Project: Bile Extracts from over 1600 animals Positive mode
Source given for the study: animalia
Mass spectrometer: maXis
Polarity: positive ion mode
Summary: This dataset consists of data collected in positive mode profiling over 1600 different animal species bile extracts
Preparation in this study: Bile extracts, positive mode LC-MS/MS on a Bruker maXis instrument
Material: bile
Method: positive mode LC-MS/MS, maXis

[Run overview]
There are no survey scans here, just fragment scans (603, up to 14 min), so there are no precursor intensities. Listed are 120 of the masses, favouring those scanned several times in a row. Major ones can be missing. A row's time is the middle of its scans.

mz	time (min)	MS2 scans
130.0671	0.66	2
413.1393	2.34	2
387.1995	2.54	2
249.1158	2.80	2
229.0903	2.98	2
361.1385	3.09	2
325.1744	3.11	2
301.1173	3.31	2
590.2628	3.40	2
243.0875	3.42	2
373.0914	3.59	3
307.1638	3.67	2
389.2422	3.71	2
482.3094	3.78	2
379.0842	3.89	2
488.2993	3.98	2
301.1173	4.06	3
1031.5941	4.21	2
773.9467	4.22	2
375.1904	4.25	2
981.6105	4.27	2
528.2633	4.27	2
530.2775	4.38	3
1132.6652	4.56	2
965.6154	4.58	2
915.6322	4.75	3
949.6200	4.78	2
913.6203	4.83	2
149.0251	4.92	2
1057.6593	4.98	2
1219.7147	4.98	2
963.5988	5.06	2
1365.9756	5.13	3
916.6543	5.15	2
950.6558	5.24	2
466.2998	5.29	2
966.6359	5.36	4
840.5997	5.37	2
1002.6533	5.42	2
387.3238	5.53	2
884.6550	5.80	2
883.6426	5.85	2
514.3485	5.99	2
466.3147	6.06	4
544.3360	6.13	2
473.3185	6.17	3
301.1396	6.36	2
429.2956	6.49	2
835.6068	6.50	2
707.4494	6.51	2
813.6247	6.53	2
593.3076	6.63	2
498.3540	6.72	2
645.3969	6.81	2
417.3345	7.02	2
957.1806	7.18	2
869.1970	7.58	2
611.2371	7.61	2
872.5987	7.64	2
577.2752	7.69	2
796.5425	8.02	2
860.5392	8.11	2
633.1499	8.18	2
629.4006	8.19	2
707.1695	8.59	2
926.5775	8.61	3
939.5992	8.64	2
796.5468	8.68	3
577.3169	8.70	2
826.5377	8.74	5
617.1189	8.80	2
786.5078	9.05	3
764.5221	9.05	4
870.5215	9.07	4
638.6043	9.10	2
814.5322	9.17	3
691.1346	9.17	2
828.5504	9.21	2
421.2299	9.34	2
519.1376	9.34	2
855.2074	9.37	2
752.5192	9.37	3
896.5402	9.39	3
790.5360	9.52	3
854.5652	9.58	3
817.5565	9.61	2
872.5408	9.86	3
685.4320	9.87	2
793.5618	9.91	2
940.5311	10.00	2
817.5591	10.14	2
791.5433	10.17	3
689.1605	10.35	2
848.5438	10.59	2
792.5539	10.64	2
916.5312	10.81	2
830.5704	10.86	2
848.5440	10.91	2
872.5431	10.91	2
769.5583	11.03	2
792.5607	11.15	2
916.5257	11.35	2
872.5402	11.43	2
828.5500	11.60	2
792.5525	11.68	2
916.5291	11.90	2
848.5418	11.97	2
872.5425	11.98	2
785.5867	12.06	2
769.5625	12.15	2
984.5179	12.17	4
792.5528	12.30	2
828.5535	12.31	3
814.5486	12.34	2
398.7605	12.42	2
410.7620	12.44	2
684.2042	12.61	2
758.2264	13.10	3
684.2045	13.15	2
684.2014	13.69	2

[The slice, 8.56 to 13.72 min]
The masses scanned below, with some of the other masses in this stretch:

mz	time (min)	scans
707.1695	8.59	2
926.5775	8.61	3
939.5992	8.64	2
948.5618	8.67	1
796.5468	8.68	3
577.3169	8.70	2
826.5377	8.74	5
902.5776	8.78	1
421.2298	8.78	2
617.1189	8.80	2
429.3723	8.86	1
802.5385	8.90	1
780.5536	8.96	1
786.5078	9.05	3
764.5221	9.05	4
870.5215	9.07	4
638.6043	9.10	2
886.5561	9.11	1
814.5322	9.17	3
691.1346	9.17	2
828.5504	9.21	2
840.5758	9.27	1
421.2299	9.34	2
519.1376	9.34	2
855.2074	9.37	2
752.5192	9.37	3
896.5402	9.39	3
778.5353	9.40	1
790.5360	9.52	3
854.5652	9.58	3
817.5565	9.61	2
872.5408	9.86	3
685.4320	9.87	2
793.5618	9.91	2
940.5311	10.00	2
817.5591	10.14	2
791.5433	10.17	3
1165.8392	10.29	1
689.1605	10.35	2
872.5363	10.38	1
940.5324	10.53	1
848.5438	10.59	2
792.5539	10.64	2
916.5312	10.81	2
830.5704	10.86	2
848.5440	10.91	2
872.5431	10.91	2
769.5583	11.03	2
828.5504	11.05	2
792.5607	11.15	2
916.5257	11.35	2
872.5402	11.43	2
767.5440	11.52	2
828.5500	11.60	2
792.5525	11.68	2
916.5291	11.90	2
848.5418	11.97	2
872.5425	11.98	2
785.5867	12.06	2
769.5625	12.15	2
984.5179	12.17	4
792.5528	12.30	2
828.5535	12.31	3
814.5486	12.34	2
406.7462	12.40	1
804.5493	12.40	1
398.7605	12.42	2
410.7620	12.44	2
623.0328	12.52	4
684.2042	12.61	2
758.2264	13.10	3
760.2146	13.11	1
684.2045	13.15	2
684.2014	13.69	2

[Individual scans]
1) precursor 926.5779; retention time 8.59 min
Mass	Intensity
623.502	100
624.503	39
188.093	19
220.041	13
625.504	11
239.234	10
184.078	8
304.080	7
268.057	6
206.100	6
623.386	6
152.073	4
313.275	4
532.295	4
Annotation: Ion formula probably C49H85NO13P+. A better scan would help confirm this.
Annotated peaks: 152.073: C8H10NO2+; 184.078: C12H10NO+; 188.093: C8H14NO4+; 268.057: C8H15NO7P+; 313.275: C19H37O3+

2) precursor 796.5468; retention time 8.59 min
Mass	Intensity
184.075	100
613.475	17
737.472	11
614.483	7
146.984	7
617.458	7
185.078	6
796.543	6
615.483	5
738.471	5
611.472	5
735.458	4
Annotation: Ion formula probably C42H80NNaO9P+.
Annotated peaks: 737.472: C39H71NaO9P+ (C3H9N lost); 738.471: C38H70NNaO9P+ (C4H10 lost); 796.543: C42H80NNaO9P+ (precursor)

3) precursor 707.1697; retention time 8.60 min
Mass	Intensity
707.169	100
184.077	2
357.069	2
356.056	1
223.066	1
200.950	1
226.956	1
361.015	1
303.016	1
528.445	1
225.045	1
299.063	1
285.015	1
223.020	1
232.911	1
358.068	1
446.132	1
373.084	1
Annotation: Reads as siloxane background ion. A better scan would help confirm this.

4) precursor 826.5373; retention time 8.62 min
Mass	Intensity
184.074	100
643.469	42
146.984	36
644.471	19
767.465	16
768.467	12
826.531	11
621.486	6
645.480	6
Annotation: A weak lead: PC 40:9;O, C48H78NO9P, [M+H-H2O]+. A better scan would help confirm this.
Annotated peaks: 146.984: C4H4O4P+; 184.074: C5H15NO4P+; 767.465: C45H68O8P+ (C3H9N lost); 768.467: C44H67NO8P+ (C4H10 lost)

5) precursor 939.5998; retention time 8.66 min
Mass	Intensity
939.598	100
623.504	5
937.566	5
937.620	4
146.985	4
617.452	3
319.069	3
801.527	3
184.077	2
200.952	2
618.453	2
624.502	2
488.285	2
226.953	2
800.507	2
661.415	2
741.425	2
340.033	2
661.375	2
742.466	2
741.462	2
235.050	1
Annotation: A weak lead: PI 42:6, C51H87O13P, [M+H]+. A better scan would help confirm this.
Annotated peaks: 146.985: C4H4O4P+; 617.452: C34H66O7P+; 741.462: C36H70O13P+; 939.598: C51H88O13P+ (precursor)

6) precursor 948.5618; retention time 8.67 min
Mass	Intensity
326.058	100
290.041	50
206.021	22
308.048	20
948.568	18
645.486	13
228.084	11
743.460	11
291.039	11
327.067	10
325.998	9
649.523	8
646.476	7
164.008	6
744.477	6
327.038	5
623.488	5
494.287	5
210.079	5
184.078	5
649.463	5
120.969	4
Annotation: Tentatively CCC=CCC=CCC=CCC=CCC=CCC=CCCC(=O)OC(COC(=O)CCCCCCCCCCCCCCC)COP(=O)(O)OCCNCC1(O)OCC(O)C(O)C1O or a related isomer (C49H84NO13P, [M+Na]+). Class: Glycerophospholipids.
Annotated peaks: 120.969: C2H2O4P+; 164.008: C2H8NNaO4P+; 948.568: C49H84NNaO13P+ (precursor)
Possible structures for C49H84NO13P [M+Na]+ (probability): 0.46 CCC=CCC=CCC=CCC=CCC=CCC=CCCC(=O)OC(COC(=O)CCCCCCCCCCCCCCC)COP(=O)(O)OCCNCC1(O)OCC(O)C(O)C1O; 0.07 CCCCCC=CCC=CCC=CCC=CCCCC(=O)OC(COC(=O)CCCCCCCC=CCC=CCCCCC)COP(=O)(O)OCCNCC1(O)OCC(O)C(O)C1O; 0.47 none of these

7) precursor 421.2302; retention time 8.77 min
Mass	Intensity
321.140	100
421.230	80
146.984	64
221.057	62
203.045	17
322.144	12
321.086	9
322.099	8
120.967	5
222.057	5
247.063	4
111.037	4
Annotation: Level 2: Tri(butoxyethyl)phosphate | C18H39O7P | [M+Na]+ | CCCCOCCOP(=O)(OCCOCCCC)OCCOCCCC. Belongs to Organic acids and derivatives > Organic phosphoric acids and derivatives.
Annotated peaks: 203.045: C6H13NaO4P+; 421.230: C18H39NaO7P+ (precursor)

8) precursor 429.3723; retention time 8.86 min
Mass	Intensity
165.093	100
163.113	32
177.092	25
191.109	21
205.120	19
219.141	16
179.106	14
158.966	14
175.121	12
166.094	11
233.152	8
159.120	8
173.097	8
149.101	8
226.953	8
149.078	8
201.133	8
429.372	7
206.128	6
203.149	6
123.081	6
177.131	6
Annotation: The ion is C29H49O2+. Class: Prenol lipids.
Annotated peaks: 123.081: C8H11O+; 163.113: C11H15O+; 165.093: C10H13O2+; 173.097: C12H13O+; 177.092: C11H13O2+; 179.106: C11H15O2+; 191.109: C12H15O2+; 219.141: C14H19O2+; 429.372: C29H49O2+ (precursor)

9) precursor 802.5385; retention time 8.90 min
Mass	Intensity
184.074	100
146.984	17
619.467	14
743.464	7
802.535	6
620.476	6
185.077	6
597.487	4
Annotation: The ion is C44H78NNaO8P+. Class: Glycerophospholipids.
Annotated peaks: 743.464: C41H69NaO8P+ (C3H9N lost)

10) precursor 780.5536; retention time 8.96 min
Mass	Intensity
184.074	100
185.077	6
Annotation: Ion C44H79NO8P+, likely [M+H]+ of C44H78NO8P; structure open. Class: Glycerophospholipids.
Annotated peaks: 184.074: C5H15NO4P+

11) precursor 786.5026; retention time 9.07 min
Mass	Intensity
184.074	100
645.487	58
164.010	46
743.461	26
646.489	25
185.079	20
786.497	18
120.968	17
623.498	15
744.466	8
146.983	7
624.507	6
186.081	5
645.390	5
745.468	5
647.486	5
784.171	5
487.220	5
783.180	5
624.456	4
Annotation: The ion is C43H74NNaO8P+. Class: Glycerophospholipids.
Annotated peaks: 120.968: C2H2O4P+; 645.487: C41H66NaO4+; 743.461: C41H69NaO8P+ (C2H5N lost)

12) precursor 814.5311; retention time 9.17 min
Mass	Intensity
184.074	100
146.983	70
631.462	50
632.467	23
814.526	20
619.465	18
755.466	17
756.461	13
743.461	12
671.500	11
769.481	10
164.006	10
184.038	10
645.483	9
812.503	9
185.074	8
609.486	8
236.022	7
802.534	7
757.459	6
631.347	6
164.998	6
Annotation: Ion formula probably C45H78NNaO8P+. Class: Glycerophospholipids. This ion alone may not settle the call.
Annotated peaks: 743.461: C41H69NaO8P+ (C4H9N lost); 755.466: C42H69NaO8P+ (C3H9N lost); 756.461: C41H68NNaO8P+ (C4H10 lost); 769.481: C43H71NaO8P+ (C2H7N lost)

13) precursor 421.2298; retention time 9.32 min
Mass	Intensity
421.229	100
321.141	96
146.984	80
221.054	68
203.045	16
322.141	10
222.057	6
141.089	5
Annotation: [M+Na]+, C18H39O7P, CCCCOCCOP(=O)(OCCOCCCC)OCCOCCCC, Tri(butoxyethyl)phosphate [level 2]. Belongs to Organic acids and derivatives > Organic phosphoric acids and derivatives.
Annotated peaks: 141.089: C6H14NaO2+; 203.045: C6H13NaO4P+

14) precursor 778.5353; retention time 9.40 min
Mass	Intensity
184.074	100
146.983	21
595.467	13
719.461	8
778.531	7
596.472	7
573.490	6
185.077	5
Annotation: [M+H]+ of PC 36:6, C44H76NO8P.
Annotated peaks: 184.074: C5H15NO4P+; 573.490: C37H65O4+; 719.461: C41H68O8P+ (C3H9N lost)

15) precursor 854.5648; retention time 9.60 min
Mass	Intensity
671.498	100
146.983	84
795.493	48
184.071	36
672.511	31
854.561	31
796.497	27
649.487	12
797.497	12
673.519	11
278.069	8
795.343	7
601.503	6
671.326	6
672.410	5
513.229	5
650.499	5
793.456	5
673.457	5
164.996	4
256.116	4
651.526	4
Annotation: Ion C48H82NNaO8P+, likely [M+Na]+ of C48H82NO8P; structure open. Class: Glycerophospholipids.
Annotated peaks: 672.410: C38H59NO7P+; 795.493: C45H73NaO8P+ (C3H9N lost); 796.497: C44H72NNaO8P+ (C4H10 lost); 854.561: C48H82NNaO8P+ (precursor)

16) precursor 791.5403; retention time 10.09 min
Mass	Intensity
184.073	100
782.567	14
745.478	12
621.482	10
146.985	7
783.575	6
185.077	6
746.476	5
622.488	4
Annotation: Ion formula probably C45H77NO8P+.

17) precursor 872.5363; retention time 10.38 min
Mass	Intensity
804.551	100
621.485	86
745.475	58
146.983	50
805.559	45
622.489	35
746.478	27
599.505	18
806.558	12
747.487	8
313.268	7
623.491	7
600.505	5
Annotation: Ion formula probably C47H80NNaO10P+. This ion alone may not settle the call.

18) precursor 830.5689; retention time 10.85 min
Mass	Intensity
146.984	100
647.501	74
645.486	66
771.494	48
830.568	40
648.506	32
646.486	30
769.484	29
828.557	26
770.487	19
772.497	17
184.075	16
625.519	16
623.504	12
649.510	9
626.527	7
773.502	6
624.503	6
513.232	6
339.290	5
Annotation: [M+Na]+ of PC 38:5, C46H82NO8P.
Annotated peaks: 146.984: C4H4O4P+; 771.494: C43H73NaO8P+ (C3H9N lost); 830.568: C46H82NNaO8P+ (precursor)

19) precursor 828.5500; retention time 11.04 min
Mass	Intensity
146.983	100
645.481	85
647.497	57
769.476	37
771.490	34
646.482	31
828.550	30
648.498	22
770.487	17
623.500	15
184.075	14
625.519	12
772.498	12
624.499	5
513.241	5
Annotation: The ion is C46H80NNaO8P+. Class: Glycerophospholipids.
Annotated peaks: 513.241: C27H39NaO6P+; 769.476: C43H71NaO8P+ (C3H9N lost); 771.490: C43H73NaO8P+ (C3H7N lost); 772.498: C42H72NNaO8P+ (C4H8 lost); 828.550: C46H80NNaO8P+ (precursor)

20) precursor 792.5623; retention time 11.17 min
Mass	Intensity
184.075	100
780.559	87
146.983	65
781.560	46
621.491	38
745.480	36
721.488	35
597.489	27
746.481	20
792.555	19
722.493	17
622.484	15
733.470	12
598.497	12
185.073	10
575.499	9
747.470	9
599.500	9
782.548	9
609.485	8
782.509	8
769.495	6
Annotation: Ion formula probably C45H79NO8P+.
Annotated peaks: 721.488: C41H70O8P+ (C4H9N lost); 792.555: C45H79NO8P+ (precursor)

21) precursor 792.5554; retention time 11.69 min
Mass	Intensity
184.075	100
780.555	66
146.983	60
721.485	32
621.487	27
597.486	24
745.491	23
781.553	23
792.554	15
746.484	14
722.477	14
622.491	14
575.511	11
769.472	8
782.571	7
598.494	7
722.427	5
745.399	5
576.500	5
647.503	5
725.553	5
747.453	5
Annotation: Ion formula probably C45H79NO8P+.
Annotated peaks: 146.983: C4H4O4P+; 575.511: C37H67O4+; 576.500: C36H66NO4+; 721.485: C41H70O8P+ (C4H9N lost); 722.477: C40H69NO8P+ (C5H10 lost); 725.553: C42H78O7P+ (C3HNO lost); 792.554: C45H79NO8P+ (precursor)

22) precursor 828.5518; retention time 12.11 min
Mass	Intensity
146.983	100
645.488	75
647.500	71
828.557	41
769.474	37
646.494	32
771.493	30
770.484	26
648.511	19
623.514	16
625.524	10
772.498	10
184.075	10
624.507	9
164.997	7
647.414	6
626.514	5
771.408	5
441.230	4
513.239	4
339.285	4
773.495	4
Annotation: The ion is C46H80NNaO8P+. Class: Glycerophospholipids.
Annotated peaks: 513.239: C27H39NaO6P+; 647.414: C37H60O7P+; 769.474: C43H71NaO8P+ (C3H9N lost); 770.484: C42H70NNaO8P+ (C4H10 lost); 771.493: C43H73NaO8P+ (C3H7N lost); 828.557: C46H80NNaO8P+ (precursor)

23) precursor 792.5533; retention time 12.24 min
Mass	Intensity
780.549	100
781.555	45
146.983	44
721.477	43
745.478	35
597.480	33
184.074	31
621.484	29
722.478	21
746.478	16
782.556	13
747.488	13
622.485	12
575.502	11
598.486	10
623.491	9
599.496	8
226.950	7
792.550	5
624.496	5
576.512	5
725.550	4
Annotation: Ion formula probably C45H79NO8P+.
Annotated peaks: 146.983: C4H4O4P+; 184.074: C5H15NO4P+; 721.477: C41H70O8P+ (C4H9N lost); 725.550: C42H78O7P+ (C3HNO lost)

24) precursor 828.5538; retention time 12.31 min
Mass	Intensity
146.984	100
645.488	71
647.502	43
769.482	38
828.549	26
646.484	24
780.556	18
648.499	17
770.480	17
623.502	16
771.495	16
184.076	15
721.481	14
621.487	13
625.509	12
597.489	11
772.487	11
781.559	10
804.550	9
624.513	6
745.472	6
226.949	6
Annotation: A weak lead: PC 38:6, C46H80NO8P, [M+Na]+.
Annotated peaks: 769.482: C43H71NaO8P+ (C3H9N lost); 770.480: C42H70NNaO8P+ (C4H10 lost); 771.495: C43H73NaO8P+ (C3H7N lost); 772.487: C42H72NNaO8P+ (C4H8 lost); 828.549: C46H80NNaO8P+ (precursor)

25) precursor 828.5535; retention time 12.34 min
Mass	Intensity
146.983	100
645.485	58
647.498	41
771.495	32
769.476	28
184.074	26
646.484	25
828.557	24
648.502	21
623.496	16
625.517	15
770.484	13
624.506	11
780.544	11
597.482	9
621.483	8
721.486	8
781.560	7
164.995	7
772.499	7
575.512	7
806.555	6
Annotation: A weak lead: PC 38:6, C46H80NO8P, [M+Na]+.
Annotated peaks: 769.476: C43H71NaO8P+ (C3H9N lost); 770.484: C42H70NNaO8P+ (C4H10 lost); 771.495: C43H73NaO8P+ (C3H7N lost); 828.557: C46H80NNaO8P+ (precursor)

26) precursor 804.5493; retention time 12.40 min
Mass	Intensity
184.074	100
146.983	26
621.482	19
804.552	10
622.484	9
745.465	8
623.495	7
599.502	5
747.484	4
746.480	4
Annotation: The ion is C44H80NNaO8P+. Class: Glycerophospholipids.
Annotated peaks: 746.480: C40H70NNaO8P+ (C4H10 lost); 804.552: C44H80NNaO8P+ (precursor)

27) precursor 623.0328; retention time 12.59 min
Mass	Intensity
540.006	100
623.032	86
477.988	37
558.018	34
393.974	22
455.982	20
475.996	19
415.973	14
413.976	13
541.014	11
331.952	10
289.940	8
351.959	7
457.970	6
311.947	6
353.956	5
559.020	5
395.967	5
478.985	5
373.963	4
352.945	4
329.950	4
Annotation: Candidate ion formulas, none certain: C21H19O22+, score 0.22. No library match.

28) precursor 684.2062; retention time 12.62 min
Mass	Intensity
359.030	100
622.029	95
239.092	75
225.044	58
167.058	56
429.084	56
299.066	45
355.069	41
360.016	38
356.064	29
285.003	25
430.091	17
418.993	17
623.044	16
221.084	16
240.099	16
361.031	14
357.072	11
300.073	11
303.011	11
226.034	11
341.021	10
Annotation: Reads as siloxane background ion.

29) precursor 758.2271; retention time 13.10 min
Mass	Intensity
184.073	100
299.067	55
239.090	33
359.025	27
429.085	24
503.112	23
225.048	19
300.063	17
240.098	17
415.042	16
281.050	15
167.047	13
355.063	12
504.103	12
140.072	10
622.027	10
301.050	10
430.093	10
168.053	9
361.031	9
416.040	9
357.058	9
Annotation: Reads as siloxane background ion. A better scan would help confirm this.

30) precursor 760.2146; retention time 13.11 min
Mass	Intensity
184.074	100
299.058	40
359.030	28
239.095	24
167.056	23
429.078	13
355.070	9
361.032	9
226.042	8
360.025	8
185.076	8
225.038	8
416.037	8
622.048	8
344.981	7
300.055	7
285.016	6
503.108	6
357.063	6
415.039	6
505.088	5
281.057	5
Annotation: Reads as siloxane background ion.

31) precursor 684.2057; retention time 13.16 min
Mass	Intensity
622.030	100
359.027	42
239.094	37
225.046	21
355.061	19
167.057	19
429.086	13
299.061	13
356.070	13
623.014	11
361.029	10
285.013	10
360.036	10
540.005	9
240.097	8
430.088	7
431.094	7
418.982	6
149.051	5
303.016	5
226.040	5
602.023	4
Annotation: Reads as siloxane background ion. A better scan would help confirm this.

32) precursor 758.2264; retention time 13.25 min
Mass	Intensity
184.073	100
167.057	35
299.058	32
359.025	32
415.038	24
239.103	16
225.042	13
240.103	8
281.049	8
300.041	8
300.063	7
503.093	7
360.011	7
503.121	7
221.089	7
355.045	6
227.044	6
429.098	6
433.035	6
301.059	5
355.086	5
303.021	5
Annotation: Reads as siloxane background ion. A better scan would help confirm this.

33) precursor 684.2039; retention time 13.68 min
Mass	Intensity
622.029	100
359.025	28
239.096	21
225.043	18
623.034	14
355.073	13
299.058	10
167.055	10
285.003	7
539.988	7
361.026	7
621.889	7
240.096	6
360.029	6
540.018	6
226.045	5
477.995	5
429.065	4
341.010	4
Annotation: Reads as siloxane background ion. A better scan would help confirm this.

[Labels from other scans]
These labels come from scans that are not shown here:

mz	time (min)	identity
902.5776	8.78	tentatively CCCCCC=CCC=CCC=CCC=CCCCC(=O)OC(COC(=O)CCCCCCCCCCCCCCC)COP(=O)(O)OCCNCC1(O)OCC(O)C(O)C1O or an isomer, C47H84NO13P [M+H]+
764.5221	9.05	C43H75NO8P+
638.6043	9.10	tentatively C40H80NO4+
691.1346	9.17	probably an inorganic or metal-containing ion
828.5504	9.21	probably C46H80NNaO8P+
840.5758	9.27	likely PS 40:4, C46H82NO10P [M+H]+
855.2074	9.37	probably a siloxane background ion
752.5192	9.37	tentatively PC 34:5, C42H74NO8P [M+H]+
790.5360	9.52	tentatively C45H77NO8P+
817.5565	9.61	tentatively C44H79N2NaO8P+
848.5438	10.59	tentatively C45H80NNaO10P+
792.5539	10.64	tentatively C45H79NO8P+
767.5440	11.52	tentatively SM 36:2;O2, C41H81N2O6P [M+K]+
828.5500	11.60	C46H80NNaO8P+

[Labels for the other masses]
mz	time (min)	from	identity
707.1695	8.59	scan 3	probably a siloxane background ion
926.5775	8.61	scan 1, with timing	probably [M+H]+ of the molecule that gives 948.5618 (C49H84NO13P)
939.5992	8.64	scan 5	tentatively PI 42:6, C51H87O13P [M+H]+
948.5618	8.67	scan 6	tentatively CCC=CCC=CCC=CCC=CCC=CCC=CCCC(=O)OC(COC(=O)CCCCCCCCCCCCCCC)COP(=O)(O)OCCNCC1(O)OCC(O)C(O)C1O or an isomer, C49H84NO13P [M+Na]+
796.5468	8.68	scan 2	tentatively C42H80NNaO9P+
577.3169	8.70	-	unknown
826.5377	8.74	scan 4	tentatively PC 40:9;O, C48H78NO9P [M+H-H2O]+
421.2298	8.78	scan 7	putatively Tri(butoxyethyl)phosphate, C18H39O7P [M+Na]+, usually a lab contaminant
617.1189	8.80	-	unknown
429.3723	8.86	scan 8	C29H49O2+
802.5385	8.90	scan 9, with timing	probably [M+Na]+ of the molecule that gives 780.5536 (C44H78NO8P)
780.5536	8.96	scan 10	probably C44H78NO8P [M+H]+
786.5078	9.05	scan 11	C43H74NNaO8P+
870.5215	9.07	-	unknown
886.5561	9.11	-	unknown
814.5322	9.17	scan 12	tentatively C45H78NNaO8P+
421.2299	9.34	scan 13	putatively Tri(butoxyethyl)phosphate, C18H39O7P [M+Na]+, usually a lab contaminant
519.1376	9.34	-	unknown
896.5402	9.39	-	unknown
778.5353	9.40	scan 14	PC 36:6, C44H76NO8P [M+H]+
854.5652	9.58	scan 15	probably C48H82NO8P [M+Na]+
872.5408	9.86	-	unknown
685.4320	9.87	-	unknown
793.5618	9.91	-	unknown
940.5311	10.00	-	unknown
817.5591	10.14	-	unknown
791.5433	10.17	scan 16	perhaps an isotope peak of C45H77NO8P+
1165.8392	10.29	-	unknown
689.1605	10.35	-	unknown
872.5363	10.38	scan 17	tentatively C47H80NNaO10P+
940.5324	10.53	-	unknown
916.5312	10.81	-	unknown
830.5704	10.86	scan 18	PC 38:5, C46H82NO8P [M+Na]+
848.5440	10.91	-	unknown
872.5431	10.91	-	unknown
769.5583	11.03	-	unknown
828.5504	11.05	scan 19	C46H80NNaO8P+
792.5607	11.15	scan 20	tentatively C45H79NO8P+
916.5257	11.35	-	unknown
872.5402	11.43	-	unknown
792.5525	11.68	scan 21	tentatively C45H79NO8P+
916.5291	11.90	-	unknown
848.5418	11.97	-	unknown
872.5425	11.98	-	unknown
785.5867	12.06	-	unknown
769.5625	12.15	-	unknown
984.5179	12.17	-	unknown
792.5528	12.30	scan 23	tentatively C45H79NO8P+
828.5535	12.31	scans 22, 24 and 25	tentatively PC 38:6, C46H80NO8P [M+Na]+
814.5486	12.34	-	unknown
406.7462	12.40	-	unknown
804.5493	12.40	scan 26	C44H80NNaO8P+
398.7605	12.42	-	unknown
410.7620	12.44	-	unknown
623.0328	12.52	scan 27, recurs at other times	unknown (perhaps background, or a peak's tail)
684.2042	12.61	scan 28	probably a siloxane background ion
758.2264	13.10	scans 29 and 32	probably a siloxane background ion
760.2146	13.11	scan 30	probably a siloxane background ion
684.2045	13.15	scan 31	probably a siloxane background ion
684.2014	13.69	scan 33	probably a siloxane background ion

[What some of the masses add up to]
- At 8.67 min, 2 masses probably come from one molecule, tentatively CCC=CCC=CCC=CCC=CCC=CCC=CCCC(=O)OC(COC(=O)CCCCCCCCCCCCCCC)COP(=O)(O)OCCNCC1(O)OCC(O)C(O)C1O or an isomer (C49H84NO13P): 948.5618 [M+Na]+ and 926.5775 [M+H]+.
- At 8.96 min, 2 masses probably come from one molecule, C44H78NO8P: 780.5536 [M+H]+ and 802.5385 [M+Na]+.